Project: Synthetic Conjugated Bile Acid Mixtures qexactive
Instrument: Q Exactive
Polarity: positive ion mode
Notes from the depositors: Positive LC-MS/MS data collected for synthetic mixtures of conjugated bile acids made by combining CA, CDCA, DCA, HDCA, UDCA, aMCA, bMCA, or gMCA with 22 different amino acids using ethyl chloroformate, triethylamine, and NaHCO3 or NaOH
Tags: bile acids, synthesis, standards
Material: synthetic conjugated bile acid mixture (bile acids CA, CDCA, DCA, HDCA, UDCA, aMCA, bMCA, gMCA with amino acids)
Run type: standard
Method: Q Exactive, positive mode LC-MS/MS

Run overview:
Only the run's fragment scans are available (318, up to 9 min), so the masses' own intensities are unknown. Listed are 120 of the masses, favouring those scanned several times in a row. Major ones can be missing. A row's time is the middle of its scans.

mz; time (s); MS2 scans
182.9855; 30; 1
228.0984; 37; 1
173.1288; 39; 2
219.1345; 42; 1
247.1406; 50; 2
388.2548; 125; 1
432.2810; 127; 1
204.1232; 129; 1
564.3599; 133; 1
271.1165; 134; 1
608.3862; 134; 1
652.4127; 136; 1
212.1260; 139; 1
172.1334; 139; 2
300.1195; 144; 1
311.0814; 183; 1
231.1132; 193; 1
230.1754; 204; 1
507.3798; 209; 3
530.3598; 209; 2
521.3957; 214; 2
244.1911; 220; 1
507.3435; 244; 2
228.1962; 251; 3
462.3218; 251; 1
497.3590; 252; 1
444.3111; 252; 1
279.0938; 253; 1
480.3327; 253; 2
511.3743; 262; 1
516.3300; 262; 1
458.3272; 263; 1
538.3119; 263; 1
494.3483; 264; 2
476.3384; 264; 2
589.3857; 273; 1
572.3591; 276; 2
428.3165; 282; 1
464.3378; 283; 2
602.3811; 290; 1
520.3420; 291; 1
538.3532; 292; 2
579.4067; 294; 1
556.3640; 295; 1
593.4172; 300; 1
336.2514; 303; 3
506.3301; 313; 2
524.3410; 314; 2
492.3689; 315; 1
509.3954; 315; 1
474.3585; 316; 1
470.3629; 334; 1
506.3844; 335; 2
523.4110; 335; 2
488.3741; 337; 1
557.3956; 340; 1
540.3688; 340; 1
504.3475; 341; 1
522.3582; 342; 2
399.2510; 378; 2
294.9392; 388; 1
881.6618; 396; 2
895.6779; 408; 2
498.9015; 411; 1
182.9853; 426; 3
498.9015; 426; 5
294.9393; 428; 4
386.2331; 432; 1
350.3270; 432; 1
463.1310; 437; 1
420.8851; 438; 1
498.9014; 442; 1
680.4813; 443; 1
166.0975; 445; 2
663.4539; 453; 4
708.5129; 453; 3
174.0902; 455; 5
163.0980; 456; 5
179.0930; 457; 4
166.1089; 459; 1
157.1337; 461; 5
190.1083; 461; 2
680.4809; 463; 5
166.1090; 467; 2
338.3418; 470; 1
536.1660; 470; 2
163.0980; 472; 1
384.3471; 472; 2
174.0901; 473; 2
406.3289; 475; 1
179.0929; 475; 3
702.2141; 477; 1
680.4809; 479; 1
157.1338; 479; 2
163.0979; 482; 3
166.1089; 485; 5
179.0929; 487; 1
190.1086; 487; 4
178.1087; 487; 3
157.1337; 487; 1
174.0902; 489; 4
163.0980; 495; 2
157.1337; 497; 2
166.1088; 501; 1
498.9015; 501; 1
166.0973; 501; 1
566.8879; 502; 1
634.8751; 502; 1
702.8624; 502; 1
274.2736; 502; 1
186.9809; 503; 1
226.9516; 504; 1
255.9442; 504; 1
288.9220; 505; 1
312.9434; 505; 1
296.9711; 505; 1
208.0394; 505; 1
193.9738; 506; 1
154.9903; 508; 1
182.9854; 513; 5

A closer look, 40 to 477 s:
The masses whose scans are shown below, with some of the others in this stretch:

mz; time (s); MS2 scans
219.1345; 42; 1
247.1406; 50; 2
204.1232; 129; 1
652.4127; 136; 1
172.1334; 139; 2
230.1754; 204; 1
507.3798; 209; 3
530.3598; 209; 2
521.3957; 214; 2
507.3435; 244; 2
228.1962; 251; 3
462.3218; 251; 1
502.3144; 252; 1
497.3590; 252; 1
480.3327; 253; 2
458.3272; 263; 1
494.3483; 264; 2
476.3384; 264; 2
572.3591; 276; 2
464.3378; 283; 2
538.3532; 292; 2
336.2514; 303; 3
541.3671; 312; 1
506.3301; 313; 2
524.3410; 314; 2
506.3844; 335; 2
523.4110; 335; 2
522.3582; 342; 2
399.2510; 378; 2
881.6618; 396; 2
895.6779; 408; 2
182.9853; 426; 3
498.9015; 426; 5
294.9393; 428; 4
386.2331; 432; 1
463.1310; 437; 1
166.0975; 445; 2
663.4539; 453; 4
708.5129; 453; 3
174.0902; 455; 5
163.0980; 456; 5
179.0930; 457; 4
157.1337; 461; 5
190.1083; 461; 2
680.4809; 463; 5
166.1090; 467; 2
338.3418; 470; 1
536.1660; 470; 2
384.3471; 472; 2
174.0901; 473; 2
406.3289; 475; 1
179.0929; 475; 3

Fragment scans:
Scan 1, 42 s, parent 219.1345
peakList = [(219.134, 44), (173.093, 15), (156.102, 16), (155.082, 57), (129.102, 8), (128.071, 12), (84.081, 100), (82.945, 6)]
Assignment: Ion formula C9H19N2O4+; adduct and structure open. Class: Carboxylic acids and derivatives.
Fragment ions: m/z 84.081 C5H10N+; m/z 128.071 C6H10NO2+ loss of C3H9NO2; m/z 129.102 C6H13N2O+ loss of C3H6O3; m/z 155.082 C7H11N2O2+; m/z 156.102 C8H14NO2+ loss of CH5NO2; m/z 173.093 C7H13N2O3+ loss of C2H6O; m/z 219.134 C9H19N2O4+ (precursor)

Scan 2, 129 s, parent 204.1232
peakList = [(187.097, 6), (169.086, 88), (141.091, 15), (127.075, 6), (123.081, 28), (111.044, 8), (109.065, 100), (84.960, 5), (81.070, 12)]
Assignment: Ion formula C9H18NO4+; adduct and structure open. Class: Lactones.
Fragment ions: m/z 81.070 C6H9+; m/z 109.065 C7H9O+; m/z 111.044 C6H7O2+; m/z 123.081 C8H11O+; m/z 127.075 C7H11O2+ loss of C2H7NO2; m/z 141.091 C8H13O2+ loss of CH5NO2; m/z 169.086 C9H13O3+ loss of H2O + NH3; m/z 187.097 C9H15O4+ loss of NH3

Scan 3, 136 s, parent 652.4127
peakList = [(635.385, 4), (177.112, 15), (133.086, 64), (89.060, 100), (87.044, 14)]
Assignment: Tentative: HO-PEG14-OH (C28H58O15, [M+NH4]+), OCCOCCOCCOCCOCCOCCOCCOCCOCCOCCOCCOCCOCCOCCO, or a close isomer.
Fragment ions: m/z 87.044 C4H7O2+; m/z 89.060 C4H9O2+; m/z 133.086 C6H13O3+; m/z 177.112 C8H17O4+

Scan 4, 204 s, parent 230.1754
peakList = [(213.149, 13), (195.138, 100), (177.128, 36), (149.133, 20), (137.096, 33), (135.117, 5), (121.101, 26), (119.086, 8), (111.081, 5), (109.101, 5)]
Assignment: Ion C12H24NO3+, likely [M+NH4]+ of C12H20O3; structure open. Class: Lactones.
Fragment ions: m/z 109.101 C8H13+; m/z 111.081 C7H11O+; m/z 119.086 C9H11+; m/z 121.101 C9H13+; m/z 135.117 C10H15+; m/z 137.096 C9H13O+; m/z 149.133 C11H17+; m/z 177.128 C12H17O+ loss of 2 H2O + NH3; m/z 195.138 C12H19O2+ loss of H2O + NH3; m/z 213.149 C12H21O3+ loss of NH3

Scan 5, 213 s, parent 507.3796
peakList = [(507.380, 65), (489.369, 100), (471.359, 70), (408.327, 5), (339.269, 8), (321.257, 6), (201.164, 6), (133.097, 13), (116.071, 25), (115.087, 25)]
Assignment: Ion C29H51N2O5+, likely [M+H]+ of C29H50N2O5; structure open.
Fragment ions: m/z 115.087 C5H11N2O+; m/z 116.071 C5H10NO2+; m/z 133.097 C5H13N2O2+; m/z 201.164 C15H21+; m/z 408.327 C28H42NO+; m/z 471.359 C29H47N2O3+ loss of 2 H2O; m/z 489.369 C29H49N2O4+ loss of H2O; m/z 507.380 C29H51N2O5+ (precursor)

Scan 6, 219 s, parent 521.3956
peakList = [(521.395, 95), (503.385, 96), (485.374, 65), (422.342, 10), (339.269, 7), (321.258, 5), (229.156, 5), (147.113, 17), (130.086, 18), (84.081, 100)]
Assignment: Ion C30H53N2O5+, likely [M+H]+ of C30H52N2O5; structure open. Class: Steroids and steroid derivatives.
Fragment ions: m/z 84.081 C5H10N+; m/z 130.086 C6H12NO2+; m/z 147.113 C6H15N2O2+; m/z 229.156 C11H21N2O3+; m/z 422.342 C29H44NO+; m/z 485.374 C30H49N2O3+ loss of 2 H2O; m/z 503.385 C30H51N2O4+ loss of H2O; m/z 521.395 C30H53N2O5+ (precursor)

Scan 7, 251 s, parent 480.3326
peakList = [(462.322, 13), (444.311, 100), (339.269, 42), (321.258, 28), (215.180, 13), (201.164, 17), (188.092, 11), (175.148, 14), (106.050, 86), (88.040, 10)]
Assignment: Ion C27H46NO6+, likely [M+H]+ of C27H45NO6; structure open. Class: Steroids and steroid derivatives.
Fragment ions: m/z 88.040 C3H6NO2+; m/z 106.050 C3H8NO3+; m/z 175.148 C13H19+; m/z 188.092 C8H14NO4+; m/z 201.164 C15H21+; m/z 215.180 C16H23+; m/z 321.258 C24H33+; m/z 339.269 C24H35O+; m/z 444.311 C27H42NO4+ loss of 2 H2O; m/z 462.322 C27H44NO5+ loss of H2O

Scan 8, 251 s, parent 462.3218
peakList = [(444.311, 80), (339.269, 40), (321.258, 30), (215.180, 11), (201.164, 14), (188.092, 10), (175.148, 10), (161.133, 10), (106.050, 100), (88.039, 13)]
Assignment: Elutes with scan 7, and together they fit one molecule, C27H45NO6, as [M+H]+ there and [M+H-H2O]+ here. So this ion is probably C27H44NO5+.
Fragment ions: m/z 88.039 C3H6NO2+; m/z 106.050 C3H8NO3+; m/z 161.133 C12H17+; m/z 175.148 C13H19+; m/z 188.092 C8H14NO4+; m/z 201.164 C15H21+; m/z 215.180 C16H23+; m/z 321.258 C24H33+; m/z 339.269 C24H35O+; m/z 444.311 C27H42NO4+ loss of H2O

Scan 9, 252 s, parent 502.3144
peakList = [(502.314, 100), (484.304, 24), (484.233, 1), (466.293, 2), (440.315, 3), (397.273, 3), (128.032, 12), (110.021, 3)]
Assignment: Elutes with scan 7, and together they fit one molecule, C27H45NO6, as [M+H]+ there and [M+Na]+ here. That would make the ion C27H45NNaO6+.
Fragment ions: m/z 110.021 C3H5NNaO2+; m/z 128.032 C3H7NNaO3+; m/z 397.273 C26H37O3+; m/z 440.315 C26H43NNaO3+ loss of CH2O3; m/z 484.304 C27H43NNaO5+ loss of H2O; m/z 502.314 C27H45NNaO6+ (precursor)

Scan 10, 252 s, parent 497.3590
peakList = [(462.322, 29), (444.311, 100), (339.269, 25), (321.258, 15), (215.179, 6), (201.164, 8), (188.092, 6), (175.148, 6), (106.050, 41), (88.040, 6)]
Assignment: Elutes with scan 7, and together they fit one molecule, C27H45NO6, as [M+H]+ there and [M+NH4]+ here. That would make the ion C27H49N2O6+.
Structure candidates for C27H45NO6 [M+NH4]+, most likely first: 0.27 Ser-CDCA, CC(CCC(=O)NC(CO)C(=O)O)C1CCC2C3C(O)CC4CC(O)CCC4(C)C3CCC12C; 0.06 Ser-HDCA, CC(CCC(=O)NC(CO)C(=O)O)C1CCC2C3CC(O)C4CC(O)CCC4(C)C3CCC12C (in silico); 0.04 Ser-DCA, CC(CCC(=O)NC(CO)C(=O)O)C1CCC2C3CCC4CC(O)CCC4(C)C3CC(O)C12C; 0.63 none of these
Fragment ions: m/z 88.040 C3H6NO2+; m/z 106.050 C3H8NO3+; m/z 175.148 C13H19+; m/z 188.092 C8H14NO4+; m/z 201.164 C15H21+; m/z 215.179 C16H23+; m/z 321.258 C24H33+; m/z 339.269 C24H35O+; m/z 444.311 C27H42NO4+ loss of 2 H2O + NH3; m/z 462.322 C27H44NO5+ loss of H2O + NH3

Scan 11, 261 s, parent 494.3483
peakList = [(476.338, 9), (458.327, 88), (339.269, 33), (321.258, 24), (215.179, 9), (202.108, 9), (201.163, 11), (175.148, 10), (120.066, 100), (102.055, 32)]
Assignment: [M+H]+ of C28H47NO6: Thr-DCA, CC(O)C(NC(=O)CCC(C)C1CCC2C3CCC4CC(O)CCC4(C)C3CC(O)C12C)C(=O)O, or an isomer much like it. Class: Steroids and steroid derivatives.
Structure candidates for C28H47NO6 [M+H]+, most likely first: 0.10 Thr-DCA, CC(O)C(NC(=O)CCC(C)C1CCC2C3CCC4CC(O)CCC4(C)C3CC(O)C12C)C(=O)O; 0.03 CC(CCC(=O)NC(CCO)C(=O)O)C1CCC2C3CCC4CC(O)CCC4(C)C3CC(O)C12C (in silico); 0.87 none of these
Fragment ions: m/z 102.055 C4H8NO2+; m/z 120.066 C4H10NO3+; m/z 175.148 C13H19+; m/z 201.163 C15H21+; m/z 202.108 C9H16NO4+; m/z 215.179 C16H23+; m/z 458.327 C28H44NO4+ loss of 2 H2O; m/z 476.338 C28H46NO5+ loss of H2O

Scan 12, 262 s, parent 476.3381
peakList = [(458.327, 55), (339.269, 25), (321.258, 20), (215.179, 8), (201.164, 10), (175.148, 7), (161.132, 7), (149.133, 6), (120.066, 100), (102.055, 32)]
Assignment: Elutes with scan 11, and the two masses fit one molecule, C28H47NO6, as [M+H]+ there and [M+H-H2O]+ here. So this ion is probably C28H46NO5+.
Fragment ions: m/z 102.055 C4H8NO2+; m/z 120.066 C4H10NO3+; m/z 149.133 C11H17+; m/z 161.132 C12H17+; m/z 175.148 C13H19+; m/z 201.164 C15H21+; m/z 215.179 C16H23+; m/z 339.269 C24H35O+; m/z 458.327 C28H44NO4+ loss of H2O

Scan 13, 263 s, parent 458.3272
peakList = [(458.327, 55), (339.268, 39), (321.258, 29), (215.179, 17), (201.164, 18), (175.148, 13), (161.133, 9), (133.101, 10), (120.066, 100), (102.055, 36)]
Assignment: Elutes with scan 11, and together they fit one molecule, C28H47NO6, as [M+H]+ there and [M+H-2H2O]+ here. That would make the ion C28H44NO4+.
Fragment ions: m/z 102.055 C4H8NO2+; m/z 120.066 C4H10NO3+; m/z 133.101 C10H13+; m/z 161.133 C12H17+; m/z 175.148 C13H19+; m/z 201.164 C15H21+; m/z 215.179 C16H23+; m/z 321.258 C24H33+; m/z 339.268 C24H35O+; m/z 458.327 C28H44NO4+ (precursor)

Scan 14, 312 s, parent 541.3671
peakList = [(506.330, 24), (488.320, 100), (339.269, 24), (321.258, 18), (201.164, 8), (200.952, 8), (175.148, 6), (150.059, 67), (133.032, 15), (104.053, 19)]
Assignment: Putatively Met-CDCA (C29H49NO5S, [M+NH4]+): CSCCC(NC(=O)CCC(C)C1CCC2C3C(O)CC4CC(O)CCC4(C)C3CCC12C)C(=O)O The spectrum does not separate it from Met-DCA (CSCCC(NC(=O)CCC(C)C1CCC2C3CCC4CC(O)CCC4(C)C3CC(O)C12C)C(=O)O).
Fragment ions: m/z 104.053 C4H10NS+; m/z 133.032 C5H9O2S+; m/z 150.059 C5H12NO2S+; m/z 175.148 C13H19+; m/z 201.164 C15H21+; m/z 321.258 C16H37N2O2S+; m/z 488.320 C29H46NO3S+ loss of 2 H2O + NH3; m/z 506.330 C29H48NO4S+ loss of H2O + NH3

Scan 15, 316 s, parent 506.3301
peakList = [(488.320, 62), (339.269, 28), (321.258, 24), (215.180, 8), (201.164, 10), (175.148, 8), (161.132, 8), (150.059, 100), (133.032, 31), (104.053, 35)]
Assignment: Comes out with scan 14, and together they fit one molecule, C29H49NO5S, as [M+NH4]+ there and [M+H-H2O]+ here. That would make the ion C29H48NO4S+.
Fragment ions: m/z 104.053 C4H10NS+; m/z 133.032 C5H9O2S+; m/z 150.059 C5H12NO2S+; m/z 161.132 C12H17+; m/z 175.148 C13H19+; m/z 201.164 C15H21+; m/z 215.180 C16H23+; m/z 321.258 C24H33+; m/z 339.269 C24H35O+; m/z 488.320 C29H46NO3S+ loss of H2O

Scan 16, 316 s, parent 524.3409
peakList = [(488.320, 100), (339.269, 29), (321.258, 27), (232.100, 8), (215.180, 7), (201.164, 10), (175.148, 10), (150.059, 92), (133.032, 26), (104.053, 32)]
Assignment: Elutes with scan 14, and the two masses fit one molecule, C29H49NO5S, as [M+NH4]+ there and [M+H]+ here. That would make the ion C29H50NO5S+.
Structure candidates for C29H49NO5S [M+H]+, most likely first: 0.22 Met-DCA, CSCCC(NC(=O)CCC(C)C1CCC2C3CCC4CC(O)CCC4(C)C3CC(O)C12C)C(=O)O; 0.78 none of these
Fragment ions: m/z 104.053 C4H10NS+; m/z 133.032 C5H9O2S+; m/z 150.059 C5H12NO2S+; m/z 175.148 C13H19+; m/z 201.164 C15H21+; m/z 215.180 C16H23+; m/z 232.100 C10H18NO3S+; m/z 339.269 C24H35O+; m/z 488.320 C29H46NO3S+ loss of 2 H2O

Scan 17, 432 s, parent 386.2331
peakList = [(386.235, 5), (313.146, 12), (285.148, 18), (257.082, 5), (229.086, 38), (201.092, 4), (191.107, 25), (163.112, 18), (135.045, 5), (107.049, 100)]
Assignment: Ion formula C23H32NO4+; adduct and structure open. Class: Benzene and substituted derivatives.
Fragment ions: m/z 107.049 C7H7O+; m/z 135.045 C8H7O2+; m/z 163.112 C11H15O+; m/z 191.107 C12H15O2+; m/z 201.092 C13H13O2+; m/z 229.086 C14H13O3+; m/z 257.082 C15H13O4+; m/z 285.148 C18H21O3+; m/z 386.235 C23H32NO4+ (precursor)

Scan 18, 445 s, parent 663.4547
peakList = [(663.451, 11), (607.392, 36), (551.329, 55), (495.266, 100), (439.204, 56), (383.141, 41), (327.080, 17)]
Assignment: Level 2: Tris(2,4-di-tert-butylphenyl)phosphate | C42H63O4P | [M+H]+ | CC(C)(C)c1ccc(OP(=O)(Oc2ccc(C(C)(C)C)cc2C(C)(C)C)Oc2ccc(C(C)(C)C)cc2C(C)(C)C)c(C(C)(C)C)c1 A positional isomer or stereoisomer could give the same spectrum. Compound class: Organic acids and derivatives / Organic phosphoric acids and derivatives.
Fragment ions: m/z 383.141 C22H24O4P+; m/z 439.204 C26H32O4P+; m/z 495.266 C30H40O4P+; m/z 551.329 C34H48O4P+; m/z 607.392 C38H56O4P+ loss of C4H8; m/z 663.451 C42H64O4P+ (precursor)

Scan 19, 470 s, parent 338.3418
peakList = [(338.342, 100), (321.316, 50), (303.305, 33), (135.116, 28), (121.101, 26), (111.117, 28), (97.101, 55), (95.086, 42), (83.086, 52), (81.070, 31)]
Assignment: Ion formula C22H44NO+; adduct and structure open.
Fragment ions: m/z 81.070 C6H9+; m/z 83.086 C6H11+; m/z 95.086 C7H11+; m/z 97.101 C7H13+; m/z 111.117 C8H15+; m/z 121.101 C9H13+; m/z 135.116 C10H15+; m/z 303.305 C22H39+ loss of H2O + NH3; m/z 321.316 C22H41O+ loss of NH3; m/z 338.342 C22H44NO+ (precursor)

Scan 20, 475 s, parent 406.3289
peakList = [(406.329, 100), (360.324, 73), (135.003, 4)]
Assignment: Ion C23H45NNaO3+, likely [M+Na]+ of C23H45NO3; structure open. Another ion of the same compound would help confirm this.
Fragment ions: m/z 360.324 C22H43NNaO+ loss of CH2O2; m/z 406.329 C23H45NNaO3+ (precursor)

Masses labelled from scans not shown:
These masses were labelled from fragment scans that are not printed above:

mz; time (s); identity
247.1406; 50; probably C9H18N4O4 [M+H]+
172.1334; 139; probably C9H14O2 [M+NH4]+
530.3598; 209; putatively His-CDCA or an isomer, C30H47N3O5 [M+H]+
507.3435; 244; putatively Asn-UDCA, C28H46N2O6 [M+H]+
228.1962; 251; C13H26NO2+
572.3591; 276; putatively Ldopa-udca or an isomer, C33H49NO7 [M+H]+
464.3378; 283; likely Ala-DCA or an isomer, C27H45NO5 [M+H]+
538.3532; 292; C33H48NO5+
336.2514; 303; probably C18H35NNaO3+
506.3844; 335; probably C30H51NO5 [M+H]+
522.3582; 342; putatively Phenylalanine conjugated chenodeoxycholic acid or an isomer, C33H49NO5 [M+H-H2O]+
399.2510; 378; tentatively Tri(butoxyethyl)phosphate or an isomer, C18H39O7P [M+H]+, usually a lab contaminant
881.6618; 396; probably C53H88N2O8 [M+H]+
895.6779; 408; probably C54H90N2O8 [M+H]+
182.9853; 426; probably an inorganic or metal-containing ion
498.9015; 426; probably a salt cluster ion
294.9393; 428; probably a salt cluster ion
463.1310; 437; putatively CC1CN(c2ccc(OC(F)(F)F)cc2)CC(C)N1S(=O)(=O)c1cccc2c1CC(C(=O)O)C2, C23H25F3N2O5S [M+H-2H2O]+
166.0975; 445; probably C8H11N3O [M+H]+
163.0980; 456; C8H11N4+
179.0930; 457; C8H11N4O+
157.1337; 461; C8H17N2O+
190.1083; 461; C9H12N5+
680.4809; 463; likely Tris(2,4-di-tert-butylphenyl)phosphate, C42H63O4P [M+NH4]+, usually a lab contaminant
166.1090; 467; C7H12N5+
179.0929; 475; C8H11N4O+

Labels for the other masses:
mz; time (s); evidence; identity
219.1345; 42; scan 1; C9H19N2O4+
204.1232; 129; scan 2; C9H18NO4+
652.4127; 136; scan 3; tentatively HO-PEG14-OH or an isomer, C28H58O15 [M+NH4]+, usually a lab contaminant
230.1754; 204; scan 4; probably C12H20O3 [M+NH4]+
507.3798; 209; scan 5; probably C29H50N2O5 [M+H]+
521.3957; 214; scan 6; probably C30H52N2O5 [M+H]+
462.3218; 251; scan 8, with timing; probably [M+H-H2O]+ of the molecule that gives 480.3327 (C27H45NO6)
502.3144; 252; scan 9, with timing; probably [M+Na]+ of the molecule that gives 480.3327 (C27H45NO6)
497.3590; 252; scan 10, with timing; probably [M+NH4]+ of the molecule that gives 480.3327 (C27H45NO6)
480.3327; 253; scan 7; probably C27H45NO6 [M+H]+
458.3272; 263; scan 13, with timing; probably [M+H-2H2O]+ of the molecule that gives 494.3483 (Thr-DCA or an isomer)
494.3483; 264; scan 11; Thr-DCA or an isomer, C28H47NO6 [M+H]+
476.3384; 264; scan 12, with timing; probably [M+H-H2O]+ of the molecule that gives 494.3483 (Thr-DCA or an isomer)
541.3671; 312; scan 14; putatively Met-CDCA or an isomer, C29H49NO5S [M+NH4]+
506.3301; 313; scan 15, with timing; probably [M+H-H2O]+ of the molecule that gives 541.3671 (putatively Met-CDCA or an isomer)
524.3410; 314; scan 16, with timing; probably [M+H]+ of the molecule that gives 541.3671 (putatively Met-CDCA or an isomer)
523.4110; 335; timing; probably [M+NH4]+ of the molecule that gives 506.3844 (C30H51NO5)
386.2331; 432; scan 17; C23H32NO4+
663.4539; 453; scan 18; putatively Tris(2,4-di-tert-butylphenyl)phosphate, C42H63O4P [M+H]+, usually a lab contaminant
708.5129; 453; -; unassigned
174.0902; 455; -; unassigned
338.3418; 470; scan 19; C22H44NO+
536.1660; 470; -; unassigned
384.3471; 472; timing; probably [M+H]+ of the molecule that gives 406.3289 (C23H45NO3)
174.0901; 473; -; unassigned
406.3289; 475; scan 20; probably C23H45NO3 [M+Na]+

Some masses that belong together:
- At 253 s, 4 masses probably come from one molecule, C27H45NO6: 480.3327 [M+H]+, 502.3144 [M+Na]+, 497.3590 [M+NH4]+ and 462.3218 [M+H-H2O]+.
- At 264 s, 3 masses probably come from one molecule, Thr-DCA or an isomer (C28H47NO6): 494.3483 [M+H]+, 476.3384 [M+H-H2O]+ and 458.3272 [M+H-2H2O]+.
- At 312 s, 3 masses probably come from one molecule, putatively Met-CDCA or an isomer (C29H49NO5S): 541.3671 [M+NH4]+, 524.3410 [M+H]+ and 506.3301 [M+H-H2O]+.
- At 335 s, 2 masses probably come from one molecule, C30H51NO5: 506.3844 [M+H]+ and 523.4110 [M+NH4]+.
- At 475 s, 2 masses probably come from one molecule, C23H45NO3: 406.3289 [M+Na]+ and 384.3471 [M+H]+.